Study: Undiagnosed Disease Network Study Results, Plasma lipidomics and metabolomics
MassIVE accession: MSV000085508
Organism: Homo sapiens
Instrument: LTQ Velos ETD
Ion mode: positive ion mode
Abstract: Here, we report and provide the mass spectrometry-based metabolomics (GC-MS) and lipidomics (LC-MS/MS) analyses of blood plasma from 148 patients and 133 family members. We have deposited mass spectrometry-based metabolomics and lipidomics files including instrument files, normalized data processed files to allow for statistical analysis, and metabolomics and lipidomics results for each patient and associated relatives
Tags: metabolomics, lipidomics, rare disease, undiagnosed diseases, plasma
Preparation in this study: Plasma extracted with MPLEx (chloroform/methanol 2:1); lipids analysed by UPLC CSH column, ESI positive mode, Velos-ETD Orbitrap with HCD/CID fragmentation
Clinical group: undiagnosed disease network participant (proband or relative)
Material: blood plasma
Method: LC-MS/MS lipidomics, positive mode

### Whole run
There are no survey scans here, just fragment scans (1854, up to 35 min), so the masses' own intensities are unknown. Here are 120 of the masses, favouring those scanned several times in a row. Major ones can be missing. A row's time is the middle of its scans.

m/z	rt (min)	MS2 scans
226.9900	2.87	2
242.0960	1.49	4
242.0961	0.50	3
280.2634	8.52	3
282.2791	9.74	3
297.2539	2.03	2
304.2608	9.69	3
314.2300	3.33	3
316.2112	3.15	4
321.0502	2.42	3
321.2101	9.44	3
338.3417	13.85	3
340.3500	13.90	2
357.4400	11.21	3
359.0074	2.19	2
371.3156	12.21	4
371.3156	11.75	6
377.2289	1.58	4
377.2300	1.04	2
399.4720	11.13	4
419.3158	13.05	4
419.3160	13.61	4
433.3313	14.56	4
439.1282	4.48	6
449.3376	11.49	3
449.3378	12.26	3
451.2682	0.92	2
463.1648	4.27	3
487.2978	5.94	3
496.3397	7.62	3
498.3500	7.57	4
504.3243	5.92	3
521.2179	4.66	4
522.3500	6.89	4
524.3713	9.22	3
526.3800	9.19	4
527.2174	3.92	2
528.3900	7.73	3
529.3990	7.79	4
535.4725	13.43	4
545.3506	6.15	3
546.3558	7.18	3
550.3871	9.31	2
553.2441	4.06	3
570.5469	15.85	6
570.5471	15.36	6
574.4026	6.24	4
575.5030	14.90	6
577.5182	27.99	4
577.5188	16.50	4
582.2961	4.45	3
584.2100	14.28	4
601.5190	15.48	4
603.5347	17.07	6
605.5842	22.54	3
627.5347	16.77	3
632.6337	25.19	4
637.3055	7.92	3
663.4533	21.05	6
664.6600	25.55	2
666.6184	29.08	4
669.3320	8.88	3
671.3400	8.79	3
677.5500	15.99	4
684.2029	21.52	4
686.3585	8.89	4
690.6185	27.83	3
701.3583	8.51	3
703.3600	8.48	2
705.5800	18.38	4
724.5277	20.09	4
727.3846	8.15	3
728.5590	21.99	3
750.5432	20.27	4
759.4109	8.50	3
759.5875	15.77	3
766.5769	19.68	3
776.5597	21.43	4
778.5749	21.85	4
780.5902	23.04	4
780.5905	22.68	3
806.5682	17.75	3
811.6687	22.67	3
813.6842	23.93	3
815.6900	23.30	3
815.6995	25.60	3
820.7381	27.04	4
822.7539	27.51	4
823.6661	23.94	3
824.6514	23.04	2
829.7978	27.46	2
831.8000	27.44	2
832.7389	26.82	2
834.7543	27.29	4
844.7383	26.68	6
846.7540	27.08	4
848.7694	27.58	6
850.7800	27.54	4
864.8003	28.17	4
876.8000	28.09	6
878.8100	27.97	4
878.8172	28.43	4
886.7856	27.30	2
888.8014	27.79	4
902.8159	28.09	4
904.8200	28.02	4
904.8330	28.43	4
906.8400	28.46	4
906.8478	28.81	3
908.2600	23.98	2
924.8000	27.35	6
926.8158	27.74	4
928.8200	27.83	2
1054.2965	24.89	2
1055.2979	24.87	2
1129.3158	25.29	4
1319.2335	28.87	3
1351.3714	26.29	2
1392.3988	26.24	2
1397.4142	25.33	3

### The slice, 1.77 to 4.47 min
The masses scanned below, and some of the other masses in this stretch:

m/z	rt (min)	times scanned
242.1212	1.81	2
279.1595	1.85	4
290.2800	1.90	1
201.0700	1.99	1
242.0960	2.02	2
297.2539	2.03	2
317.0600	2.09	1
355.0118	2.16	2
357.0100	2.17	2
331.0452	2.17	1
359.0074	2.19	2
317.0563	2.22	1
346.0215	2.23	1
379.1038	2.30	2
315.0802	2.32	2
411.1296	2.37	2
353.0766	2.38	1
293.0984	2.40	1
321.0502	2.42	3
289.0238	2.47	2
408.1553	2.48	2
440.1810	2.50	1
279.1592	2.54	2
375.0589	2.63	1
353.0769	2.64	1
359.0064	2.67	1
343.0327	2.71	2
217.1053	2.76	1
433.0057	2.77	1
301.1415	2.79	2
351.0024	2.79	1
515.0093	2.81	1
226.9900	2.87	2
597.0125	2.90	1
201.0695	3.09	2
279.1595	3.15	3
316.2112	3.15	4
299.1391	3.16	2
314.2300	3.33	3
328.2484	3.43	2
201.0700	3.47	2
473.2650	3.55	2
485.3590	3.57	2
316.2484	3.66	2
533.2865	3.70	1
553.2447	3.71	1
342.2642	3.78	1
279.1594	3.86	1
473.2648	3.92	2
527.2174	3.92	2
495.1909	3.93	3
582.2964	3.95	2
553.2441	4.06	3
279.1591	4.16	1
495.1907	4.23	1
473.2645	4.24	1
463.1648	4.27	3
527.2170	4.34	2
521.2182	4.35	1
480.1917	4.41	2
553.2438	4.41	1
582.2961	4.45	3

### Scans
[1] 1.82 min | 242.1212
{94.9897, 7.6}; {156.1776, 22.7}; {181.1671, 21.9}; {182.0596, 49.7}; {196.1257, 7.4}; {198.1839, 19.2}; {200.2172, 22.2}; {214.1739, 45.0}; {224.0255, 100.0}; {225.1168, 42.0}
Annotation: Best ion formula, uncertain: C12H20NO2S+. A better scan would help confirm this. Some main peaks are unassigned, so the spectrum may be mixed.

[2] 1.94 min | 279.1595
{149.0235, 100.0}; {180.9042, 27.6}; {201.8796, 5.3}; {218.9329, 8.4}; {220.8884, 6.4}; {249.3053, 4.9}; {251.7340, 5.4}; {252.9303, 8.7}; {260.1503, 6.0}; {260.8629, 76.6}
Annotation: Composition C16H23O4+; not identified further. A better scan would help confirm this.

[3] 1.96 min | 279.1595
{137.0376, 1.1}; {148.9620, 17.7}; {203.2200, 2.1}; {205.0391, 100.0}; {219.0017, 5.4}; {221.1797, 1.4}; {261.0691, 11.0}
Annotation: Best ion formula, uncertain: C16H23O4+. A better scan would help confirm this. Some main peaks are unassigned, so the spectrum may be mixed.

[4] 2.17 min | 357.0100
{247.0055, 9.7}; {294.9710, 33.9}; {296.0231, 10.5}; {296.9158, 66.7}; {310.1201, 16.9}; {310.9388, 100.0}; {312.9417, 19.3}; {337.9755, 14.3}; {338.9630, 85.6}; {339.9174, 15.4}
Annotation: Reads as inorganic or metal-containing ion. Confidence 0.65.

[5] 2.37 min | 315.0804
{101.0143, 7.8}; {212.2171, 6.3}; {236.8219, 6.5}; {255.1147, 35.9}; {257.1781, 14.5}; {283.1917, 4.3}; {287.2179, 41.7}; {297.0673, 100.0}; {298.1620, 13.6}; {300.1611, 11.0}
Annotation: Best ion formula, uncertain: C10H16N2NaO8+. Another ion of the same compound would help confirm this. Some main peaks are unassigned, so the spectrum may be mixed.

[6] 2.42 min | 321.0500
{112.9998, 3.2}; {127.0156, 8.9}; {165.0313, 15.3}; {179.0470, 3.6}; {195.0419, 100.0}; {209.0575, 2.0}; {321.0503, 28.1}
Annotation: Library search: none. Ranked ion formulas (unconfirmed): C8H19O9P2+, score 0.80; C14H15ClNaO5+, score 0.14. The first would be C8H18O9P2 as [M+H]+. If C8H19O9P2+: fragments: 195.0419 C6H12O5P+, 165.0313 C5H10O4P+.

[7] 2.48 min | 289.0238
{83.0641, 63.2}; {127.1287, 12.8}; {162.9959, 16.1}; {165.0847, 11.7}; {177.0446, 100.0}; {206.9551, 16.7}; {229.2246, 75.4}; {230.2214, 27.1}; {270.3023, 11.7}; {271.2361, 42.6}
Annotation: Composition C7H15O8P2+; not identified further. A better scan would help confirm this. Some main peaks are unassigned, so the spectrum may be mixed.

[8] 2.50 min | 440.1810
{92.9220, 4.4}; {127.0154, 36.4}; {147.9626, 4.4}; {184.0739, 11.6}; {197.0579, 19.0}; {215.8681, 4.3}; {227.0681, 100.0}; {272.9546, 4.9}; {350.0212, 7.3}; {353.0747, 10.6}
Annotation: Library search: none. Ranked ion formulas (unconfirmed): C19H32NNaO7P+, score 0.33.

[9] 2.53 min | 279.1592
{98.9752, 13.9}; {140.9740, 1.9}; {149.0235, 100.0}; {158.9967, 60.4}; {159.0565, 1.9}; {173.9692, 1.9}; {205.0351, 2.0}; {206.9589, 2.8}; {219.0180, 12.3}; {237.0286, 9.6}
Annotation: Likely formula C16H22O4 ([M+H]+, ion C16H23O4+). Confidence 0.71. Class: Benzene and substituted derivatives.
Candidates for C16H22O4 [M+H]+, with the chance of each:
- 16% Octyl hydrogen phthalate, CCCCCCCCOC(=O)c1ccccc1C(=O)O
- 4% Diisobutyl phthalate, CC(C)COC(=O)c1ccccc1C(=O)OCC(C)C
- 4% Dibutyl phthalate, CCCCOC(=O)c1ccccc1C(=O)OCCCC
- 76% other

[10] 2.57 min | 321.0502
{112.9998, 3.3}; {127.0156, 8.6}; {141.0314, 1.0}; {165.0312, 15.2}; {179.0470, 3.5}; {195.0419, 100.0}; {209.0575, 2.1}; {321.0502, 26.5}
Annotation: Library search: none. Ranked ion formulas (unconfirmed): C8H19O9P2+, score 0.66; C14H15ClNaO5+, score 0.09. The first would be C8H18O9P2 as [M+H]+. If C8H19O9P2+: assigned ions: 195.0419 C6H12O5P+, 165.0312 C5H10O4P+, 127.0156 C2H8O4P+.

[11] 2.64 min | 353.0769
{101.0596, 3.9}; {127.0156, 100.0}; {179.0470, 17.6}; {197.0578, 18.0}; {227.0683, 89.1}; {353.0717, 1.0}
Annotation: Peaks explained: 227.0683 C7H16O6P+, 197.0578 C6H14O5P+, 127.0156 C2H8O4P+. Likely formula C9H22O10P2 ([M+H]+, ion C9H23O10P2+). Confidence 0.83.
Candidates for C9H22O10P2 [M+H]+, with the chance of each:
- 18% COP(=O)(OC)OCC(CO)(CO)COP(=O)(OC)OC (in silico)
- 82% other

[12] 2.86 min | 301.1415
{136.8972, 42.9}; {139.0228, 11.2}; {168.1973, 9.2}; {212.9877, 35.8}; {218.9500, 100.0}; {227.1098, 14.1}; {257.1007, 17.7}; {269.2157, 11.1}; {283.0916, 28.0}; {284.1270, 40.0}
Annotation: Best ion formula, uncertain: C16H22NaO4+. A better scan would help confirm this. Some main peaks are unassigned, so the spectrum may be mixed.

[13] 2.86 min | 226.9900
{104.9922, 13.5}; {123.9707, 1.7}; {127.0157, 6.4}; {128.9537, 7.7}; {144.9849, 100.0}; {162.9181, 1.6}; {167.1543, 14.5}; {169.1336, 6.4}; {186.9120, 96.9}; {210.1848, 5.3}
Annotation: Reads as inorganic or metal-containing ion. Confidence 0.80.

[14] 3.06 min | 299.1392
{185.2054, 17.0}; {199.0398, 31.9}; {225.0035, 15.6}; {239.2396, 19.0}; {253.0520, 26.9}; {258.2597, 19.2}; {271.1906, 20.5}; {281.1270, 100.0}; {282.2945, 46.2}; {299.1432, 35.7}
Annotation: Best ion formula, uncertain: C17H19N2O3+. A better scan would help confirm this. Some main peaks are unassigned, so the spectrum may be mixed.

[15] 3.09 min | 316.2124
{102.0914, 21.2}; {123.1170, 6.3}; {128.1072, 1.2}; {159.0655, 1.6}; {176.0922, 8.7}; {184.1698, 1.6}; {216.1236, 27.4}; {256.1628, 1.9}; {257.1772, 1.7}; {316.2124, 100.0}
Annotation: Fragments: 216.1236 C10H18NO4+, 184.1698 C11H22NO+, 176.0922 C7H14NO4+, 159.0655 C7H11O4+, 123.1170 C9H15+, 102.0914 C5H12NO+. Likely formula C16H29NO5 ([M+H]+, ion C16H30NO5+). Confidence 0.76.
Candidates for C16H29NO5 [M+H]+, with the chance of each:
- 37% COC(=O)CCC(=O)OCCN1C(C)(C)CC(O)CC1(C)C
- 17% C=C(CC(=O)OC)OOCCN1C(C)(C)CC(O)CC1(C)C
- 46% other

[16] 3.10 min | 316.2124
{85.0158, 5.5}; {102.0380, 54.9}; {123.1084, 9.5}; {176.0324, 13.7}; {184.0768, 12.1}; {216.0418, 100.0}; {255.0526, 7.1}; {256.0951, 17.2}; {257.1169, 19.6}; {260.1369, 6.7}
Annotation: Best ion formula, uncertain: C16H30NO5+. A better scan would help confirm this. Some main peaks are unassigned, so the spectrum may be mixed.

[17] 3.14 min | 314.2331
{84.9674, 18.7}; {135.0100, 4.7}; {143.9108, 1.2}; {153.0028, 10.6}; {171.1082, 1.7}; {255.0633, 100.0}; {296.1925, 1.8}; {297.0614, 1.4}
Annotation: Best ion formula, uncertain: C17H32NO4+. A better scan would help confirm this. Some main peaks are unassigned, so the spectrum may be mixed.

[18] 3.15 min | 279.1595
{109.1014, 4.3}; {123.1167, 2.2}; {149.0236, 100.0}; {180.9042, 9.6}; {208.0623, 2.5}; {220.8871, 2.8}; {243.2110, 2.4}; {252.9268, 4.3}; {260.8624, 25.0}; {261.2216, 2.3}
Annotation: Assigned product ions: 149.0236 C8H5O3+, 109.1014 C8H13+. Likely formula C16H22O4 ([M+H]+, ion C16H23O4+). Confidence 0.87. Class: Benzene and substituted derivatives.

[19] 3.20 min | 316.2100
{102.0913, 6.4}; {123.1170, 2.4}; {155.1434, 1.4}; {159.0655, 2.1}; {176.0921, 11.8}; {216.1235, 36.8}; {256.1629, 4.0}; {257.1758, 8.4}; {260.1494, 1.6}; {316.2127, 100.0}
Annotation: Assigned ions: 216.1235 C10H18NO4+, 176.0921 C7H14NO4+. Likely formula C16H29NO5 ([M+H]+, ion C16H30NO5+). Confidence 0.77.
Candidates for C16H29NO5 [M+H]+, with the chance of each:
- 37% COC(=O)CCC(=O)OCCN1C(C)(C)CC(O)CC1(C)C
- 17% C=C(CC(=O)OC)OOCCN1C(C)(C)CC(O)CC1(C)C
- 46% other

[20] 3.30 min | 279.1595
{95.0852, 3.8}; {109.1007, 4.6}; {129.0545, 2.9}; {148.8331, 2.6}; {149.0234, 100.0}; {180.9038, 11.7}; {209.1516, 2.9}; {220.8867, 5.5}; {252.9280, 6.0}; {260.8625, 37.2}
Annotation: Fragment formulas: 149.0234 C8H5O3+, 109.1007 C8H13+. Likely formula C16H22O4 ([M+H]+, ion C16H23O4+). Confidence 0.85. Class: Benzene and substituted derivatives.

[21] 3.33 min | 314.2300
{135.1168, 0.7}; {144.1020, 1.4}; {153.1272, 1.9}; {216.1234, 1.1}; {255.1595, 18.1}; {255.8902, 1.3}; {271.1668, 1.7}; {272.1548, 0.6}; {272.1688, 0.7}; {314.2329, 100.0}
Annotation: Assigned product ions: 255.1595 C14H23O4+, 153.1272 C10H17O+, 144.1020 C7H14NO2+. Best ion formula, uncertain: C17H32NO4+. Confidence 0.74.

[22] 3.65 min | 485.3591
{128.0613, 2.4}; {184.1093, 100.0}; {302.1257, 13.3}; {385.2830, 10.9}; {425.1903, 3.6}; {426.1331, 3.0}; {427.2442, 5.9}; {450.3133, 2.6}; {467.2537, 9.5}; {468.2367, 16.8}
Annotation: Likely formula C26H48N2O6 ([M+H]+, ion C26H49N2O6+). A better scan would help confirm this. Confidence 0.78.
Candidates for C26H48N2O6 [M+H]+, with the chance of each:
- 35% CC1(C)CC(OC(=O)CCC(=O)OC2CC(C)(C)N(CCO)C(C)(C)C2)CC(C)(C)N1CCO
- 4% CCON1C(C)(C)CC(OC(=O)CCC(=O)OC2CC(C)(C)N(OCC)C(C)(C)C2)CC1(C)C
- 61% other

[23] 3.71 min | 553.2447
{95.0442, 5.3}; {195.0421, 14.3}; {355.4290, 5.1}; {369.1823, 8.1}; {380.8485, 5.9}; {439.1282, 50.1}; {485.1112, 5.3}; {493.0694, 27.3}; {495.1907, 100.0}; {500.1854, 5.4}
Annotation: Best ion formula, uncertain: C30H32F3N4O3+. A better scan would help confirm this. Confidence 0.50.
Candidates for C30H31F3N4O3 [M+H]+, with the chance of each:
- 31% DDR1-IN-1, CCN1CCN(Cc2ccc(C(=O)Nc3ccc(C)c(Oc4ccc5c(c4)CC(=O)N5)c3)cc2C(F)(F)F)CC1
- 69% other

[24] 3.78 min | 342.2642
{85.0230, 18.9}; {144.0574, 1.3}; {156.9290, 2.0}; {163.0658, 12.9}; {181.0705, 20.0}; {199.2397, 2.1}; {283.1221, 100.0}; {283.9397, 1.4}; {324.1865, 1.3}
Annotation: Best ion formula, uncertain: C19H36NO4+. A better scan would help confirm this. Some main peaks are unassigned, so the spectrum may be mixed.

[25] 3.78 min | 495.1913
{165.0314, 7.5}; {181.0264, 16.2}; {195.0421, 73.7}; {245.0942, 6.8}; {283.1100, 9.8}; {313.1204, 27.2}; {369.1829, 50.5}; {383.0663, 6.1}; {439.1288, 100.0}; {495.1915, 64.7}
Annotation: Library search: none. Ranked ion formulas (unconfirmed): C21H37O9P2+, score 0.75. The first would be C21H36O9P2 as [M+H]+. If C21H37O9P2+: fragments: 439.1288 C17H29O9P2+, 369.1829 C19H30O5P+, 195.0421 C6H12O5P+. Neutral losses: C4H8 to 439.1288.

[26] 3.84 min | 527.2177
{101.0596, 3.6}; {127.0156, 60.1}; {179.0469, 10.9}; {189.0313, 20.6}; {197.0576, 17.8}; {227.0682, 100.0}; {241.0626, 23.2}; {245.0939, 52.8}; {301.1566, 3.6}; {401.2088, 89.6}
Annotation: Fragments: 401.2088 C20H34O6P+, 227.0682 C7H16O6P+, 127.0156 C2H8O4P+. Likely formula C22H40O10P2 ([M+H]+, ion C22H41O10P2+). Confidence 0.81.
Candidates for C22H40O10P2 [M+H]+, with the chance of each:
- 14% COP(=O)(OC)OCC(CO)(CO)COP(=O)(OC)Oc1ccc(C(C)(C)C)cc1C(C)(C)C (in silico)
- 86% other

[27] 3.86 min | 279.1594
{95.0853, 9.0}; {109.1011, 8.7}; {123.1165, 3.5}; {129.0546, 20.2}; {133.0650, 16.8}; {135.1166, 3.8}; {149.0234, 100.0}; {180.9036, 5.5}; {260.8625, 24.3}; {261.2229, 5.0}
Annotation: Assigned product ions: 149.0234 C8H5O3+, 133.0650 C9H9O+, 129.0546 C6H9O3+, 95.0853 C7H11+. Likely formula C16H22O4 ([M+H]+, ion C16H23O4+). Confidence 0.85.
Candidates for C16H22O4 [M+H]+, with the chance of each:
- 12% Dibutyl phthalate, CCCCOC(=O)c1ccccc1C(=O)OCCCC
- 3% Diisobutyl phthalate, CC(C)COC(=O)c1ccccc1C(=O)OCC(C)C
- 85% other

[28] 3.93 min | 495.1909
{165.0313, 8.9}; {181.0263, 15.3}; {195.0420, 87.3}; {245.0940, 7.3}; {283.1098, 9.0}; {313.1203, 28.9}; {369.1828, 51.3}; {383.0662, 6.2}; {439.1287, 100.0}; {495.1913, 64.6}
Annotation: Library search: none. Ranked ion formulas (unconfirmed): C21H37O9P2+, score 0.81. The first would be C21H36O9P2 as [M+H]+. If C21H37O9P2+: fragment formulas: 439.1287 C17H29O9P2+, 369.1828 C19H30O5P+, 313.1203 C15H22O5P+, 195.0420 C6H12O5P+. Neutral losses: C4H8 to 439.1287.

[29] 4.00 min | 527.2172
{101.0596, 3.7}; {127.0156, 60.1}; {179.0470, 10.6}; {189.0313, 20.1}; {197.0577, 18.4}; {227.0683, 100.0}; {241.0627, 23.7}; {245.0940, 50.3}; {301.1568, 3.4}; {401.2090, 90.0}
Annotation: Assigned product ions: 401.2090 C20H34O6P+, 227.0683 C7H16O6P+, 127.0156 C2H8O4P+. Likely formula C22H40O10P2 ([M+H]+, ion C22H41O10P2+). Confidence 0.81.
Candidates for C22H40O10P2 [M+H]+, with the chance of each:
- 14% COP(=O)(OC)OCC(CO)(CO)COP(=O)(OC)Oc1ccc(C(C)(C)C)cc1C(C)(C)C (in silico)
- 86% other

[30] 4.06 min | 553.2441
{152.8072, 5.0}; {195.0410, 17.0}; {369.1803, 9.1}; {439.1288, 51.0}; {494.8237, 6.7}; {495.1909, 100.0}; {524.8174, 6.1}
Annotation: Best ion formula, uncertain: C32H33N4O5+. Another ion of the same compound would help confirm this. Confidence 0.55.

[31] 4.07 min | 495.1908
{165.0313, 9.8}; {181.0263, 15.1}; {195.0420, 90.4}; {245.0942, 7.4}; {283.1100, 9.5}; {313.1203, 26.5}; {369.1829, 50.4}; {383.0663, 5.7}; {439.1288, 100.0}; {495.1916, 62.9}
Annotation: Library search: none. Ranked ion formulas (unconfirmed): C21H37O9P2+, score 0.81. The first would be C21H36O9P2 as [M+H]+. If C21H37O9P2+: fragment formulas: 439.1288 C17H29O9P2+, 369.1829 C19H30O5P+, 313.1203 C15H22O5P+, 195.0420 C6H12O5P+, 181.0263 C5H10O5P+, 165.0313 C5H10O4P+. Neutral losses: C4H8 to 439.1288.

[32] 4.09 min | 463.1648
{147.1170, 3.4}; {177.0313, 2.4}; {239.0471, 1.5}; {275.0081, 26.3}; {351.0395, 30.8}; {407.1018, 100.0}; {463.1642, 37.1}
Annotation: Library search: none. Ranked ion formulas (unconfirmed): C20H33O8P2+, score 0.34. Neutral losses: C4H8 to 407.1018.

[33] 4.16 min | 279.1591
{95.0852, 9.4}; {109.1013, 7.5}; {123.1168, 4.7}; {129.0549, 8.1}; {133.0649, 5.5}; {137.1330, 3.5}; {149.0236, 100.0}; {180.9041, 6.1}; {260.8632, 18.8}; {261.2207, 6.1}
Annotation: Fragment formulas: 149.0236 C8H5O3+, 133.0649 C9H9O+, 129.0549 C6H9O3+, 123.1168 C9H15+, 109.1013 C8H13+, 95.0852 C7H11+. Likely formula C16H22O4 ([M+H]+, ion C16H23O4+). Confidence 0.87. Class: Benzene and substituted derivatives.
Candidates for C16H22O4 [M+H]+, with the chance of each:
- 9% Dibutyl phthalate, CCCCOC(=O)c1ccccc1C(=O)OCCCC
- 3% Octyl hydrogen phthalate, CCCCCCCCOC(=O)c1ccccc1C(=O)O
- 3% Diisobutyl phthalate, CC(C)COC(=O)c1ccccc1C(=O)OCC(C)C
- 85% other

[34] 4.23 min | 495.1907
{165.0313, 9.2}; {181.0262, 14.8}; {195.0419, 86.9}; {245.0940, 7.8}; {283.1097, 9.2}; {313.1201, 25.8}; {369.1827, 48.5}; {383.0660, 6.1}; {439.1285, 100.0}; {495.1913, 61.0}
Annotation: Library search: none. Ranked ion formulas (unconfirmed): C21H37O9P2+, score 0.84. The first would be C21H36O9P2 as [M+H]+. If C21H37O9P2+: peaks explained: 439.1285 C17H29O9P2+, 195.0419 C6H12O5P+. Neutral losses: C4H8 to 439.1285.

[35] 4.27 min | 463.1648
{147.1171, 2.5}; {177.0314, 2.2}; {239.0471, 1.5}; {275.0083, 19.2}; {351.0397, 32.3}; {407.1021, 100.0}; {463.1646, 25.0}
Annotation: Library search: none. Ranked ion formulas (unconfirmed): C20H33O8P2+, score 0.34. Neutral losses: C4H8 to 407.1021.

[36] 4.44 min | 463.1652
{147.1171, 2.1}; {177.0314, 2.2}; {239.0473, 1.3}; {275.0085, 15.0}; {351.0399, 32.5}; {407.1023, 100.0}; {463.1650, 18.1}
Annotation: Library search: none. Ranked ion formulas (unconfirmed): C20H33O8P2+, score 0.15. Neutral losses: C4H8 to 407.1023.

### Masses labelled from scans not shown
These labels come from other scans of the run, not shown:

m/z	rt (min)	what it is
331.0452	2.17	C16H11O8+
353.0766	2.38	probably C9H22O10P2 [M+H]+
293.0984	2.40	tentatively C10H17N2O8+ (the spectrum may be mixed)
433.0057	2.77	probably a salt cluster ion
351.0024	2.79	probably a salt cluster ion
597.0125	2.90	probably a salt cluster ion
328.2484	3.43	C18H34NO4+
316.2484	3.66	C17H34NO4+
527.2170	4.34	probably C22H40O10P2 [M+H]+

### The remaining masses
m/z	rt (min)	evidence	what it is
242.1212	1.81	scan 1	tentatively C12H20NO2S+ (the spectrum may be mixed)
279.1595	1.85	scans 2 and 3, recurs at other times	probably C16H23O4+ (perhaps background, or a peak's tail)
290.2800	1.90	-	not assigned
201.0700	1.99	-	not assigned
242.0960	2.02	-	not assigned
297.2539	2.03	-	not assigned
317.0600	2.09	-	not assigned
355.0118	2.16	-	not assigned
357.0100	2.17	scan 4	probably an inorganic or metal-containing ion
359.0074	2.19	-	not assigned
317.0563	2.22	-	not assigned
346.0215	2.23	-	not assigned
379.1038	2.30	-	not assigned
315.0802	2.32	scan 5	tentatively C10H16N2NaO8+ (the spectrum may be mixed)
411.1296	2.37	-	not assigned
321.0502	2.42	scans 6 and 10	not assigned
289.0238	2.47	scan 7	probably C7H15O8P2+ (the spectrum may be mixed)
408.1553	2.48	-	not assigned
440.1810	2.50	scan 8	not assigned
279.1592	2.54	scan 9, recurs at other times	probably C16H22O4 [M+H]+ (perhaps background, or a peak's tail)
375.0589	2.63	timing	probably [M+Na]+ of the molecule that gives 353.0769 (C9H22O10P2)
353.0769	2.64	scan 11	probably C9H22O10P2 [M+H]+
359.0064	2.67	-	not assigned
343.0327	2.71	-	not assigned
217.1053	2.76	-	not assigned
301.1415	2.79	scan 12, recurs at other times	tentatively C16H22NaO4+ (the spectrum may be mixed) (perhaps background, or a peak's tail)
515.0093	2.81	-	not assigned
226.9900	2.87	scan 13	probably an inorganic or metal-containing ion
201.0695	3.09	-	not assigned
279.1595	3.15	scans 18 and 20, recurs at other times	probably C16H22O4 [M+H]+ (perhaps background, or a peak's tail)
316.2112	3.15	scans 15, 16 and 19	probably C16H29NO5 [M+H]+
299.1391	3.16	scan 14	tentatively C17H19N2O3+ (the spectrum may be mixed)
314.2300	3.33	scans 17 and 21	tentatively C17H32NO4+ (the spectrum may be mixed)
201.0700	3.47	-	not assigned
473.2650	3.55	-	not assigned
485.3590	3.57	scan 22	probably C26H48N2O6 [M+H]+
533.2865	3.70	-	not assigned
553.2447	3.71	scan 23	tentatively C30H32F3N4O3+
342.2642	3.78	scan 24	tentatively C19H36NO4+ (the spectrum may be mixed)
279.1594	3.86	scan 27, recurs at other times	probably C16H22O4 [M+H]+ (perhaps background, or a peak's tail)
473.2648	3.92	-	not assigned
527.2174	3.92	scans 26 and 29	probably C22H40O10P2 [M+H]+
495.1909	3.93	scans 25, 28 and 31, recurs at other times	not assigned (perhaps background, or a peak's tail)
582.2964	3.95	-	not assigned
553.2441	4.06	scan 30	tentatively C32H33N4O5+
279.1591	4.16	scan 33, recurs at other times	probably C16H22O4 [M+H]+ (perhaps background, or a peak's tail)
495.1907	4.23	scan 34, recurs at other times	not assigned (perhaps background, or a peak's tail)
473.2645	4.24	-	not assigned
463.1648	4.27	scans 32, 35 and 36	not assigned
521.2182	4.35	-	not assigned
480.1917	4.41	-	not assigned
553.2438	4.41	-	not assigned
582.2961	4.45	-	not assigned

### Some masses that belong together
- At 2.64 min, 2 masses probably come from one molecule, C9H22O10P2: 353.0769 [M+H]+ and 375.0589 [M+Na]+.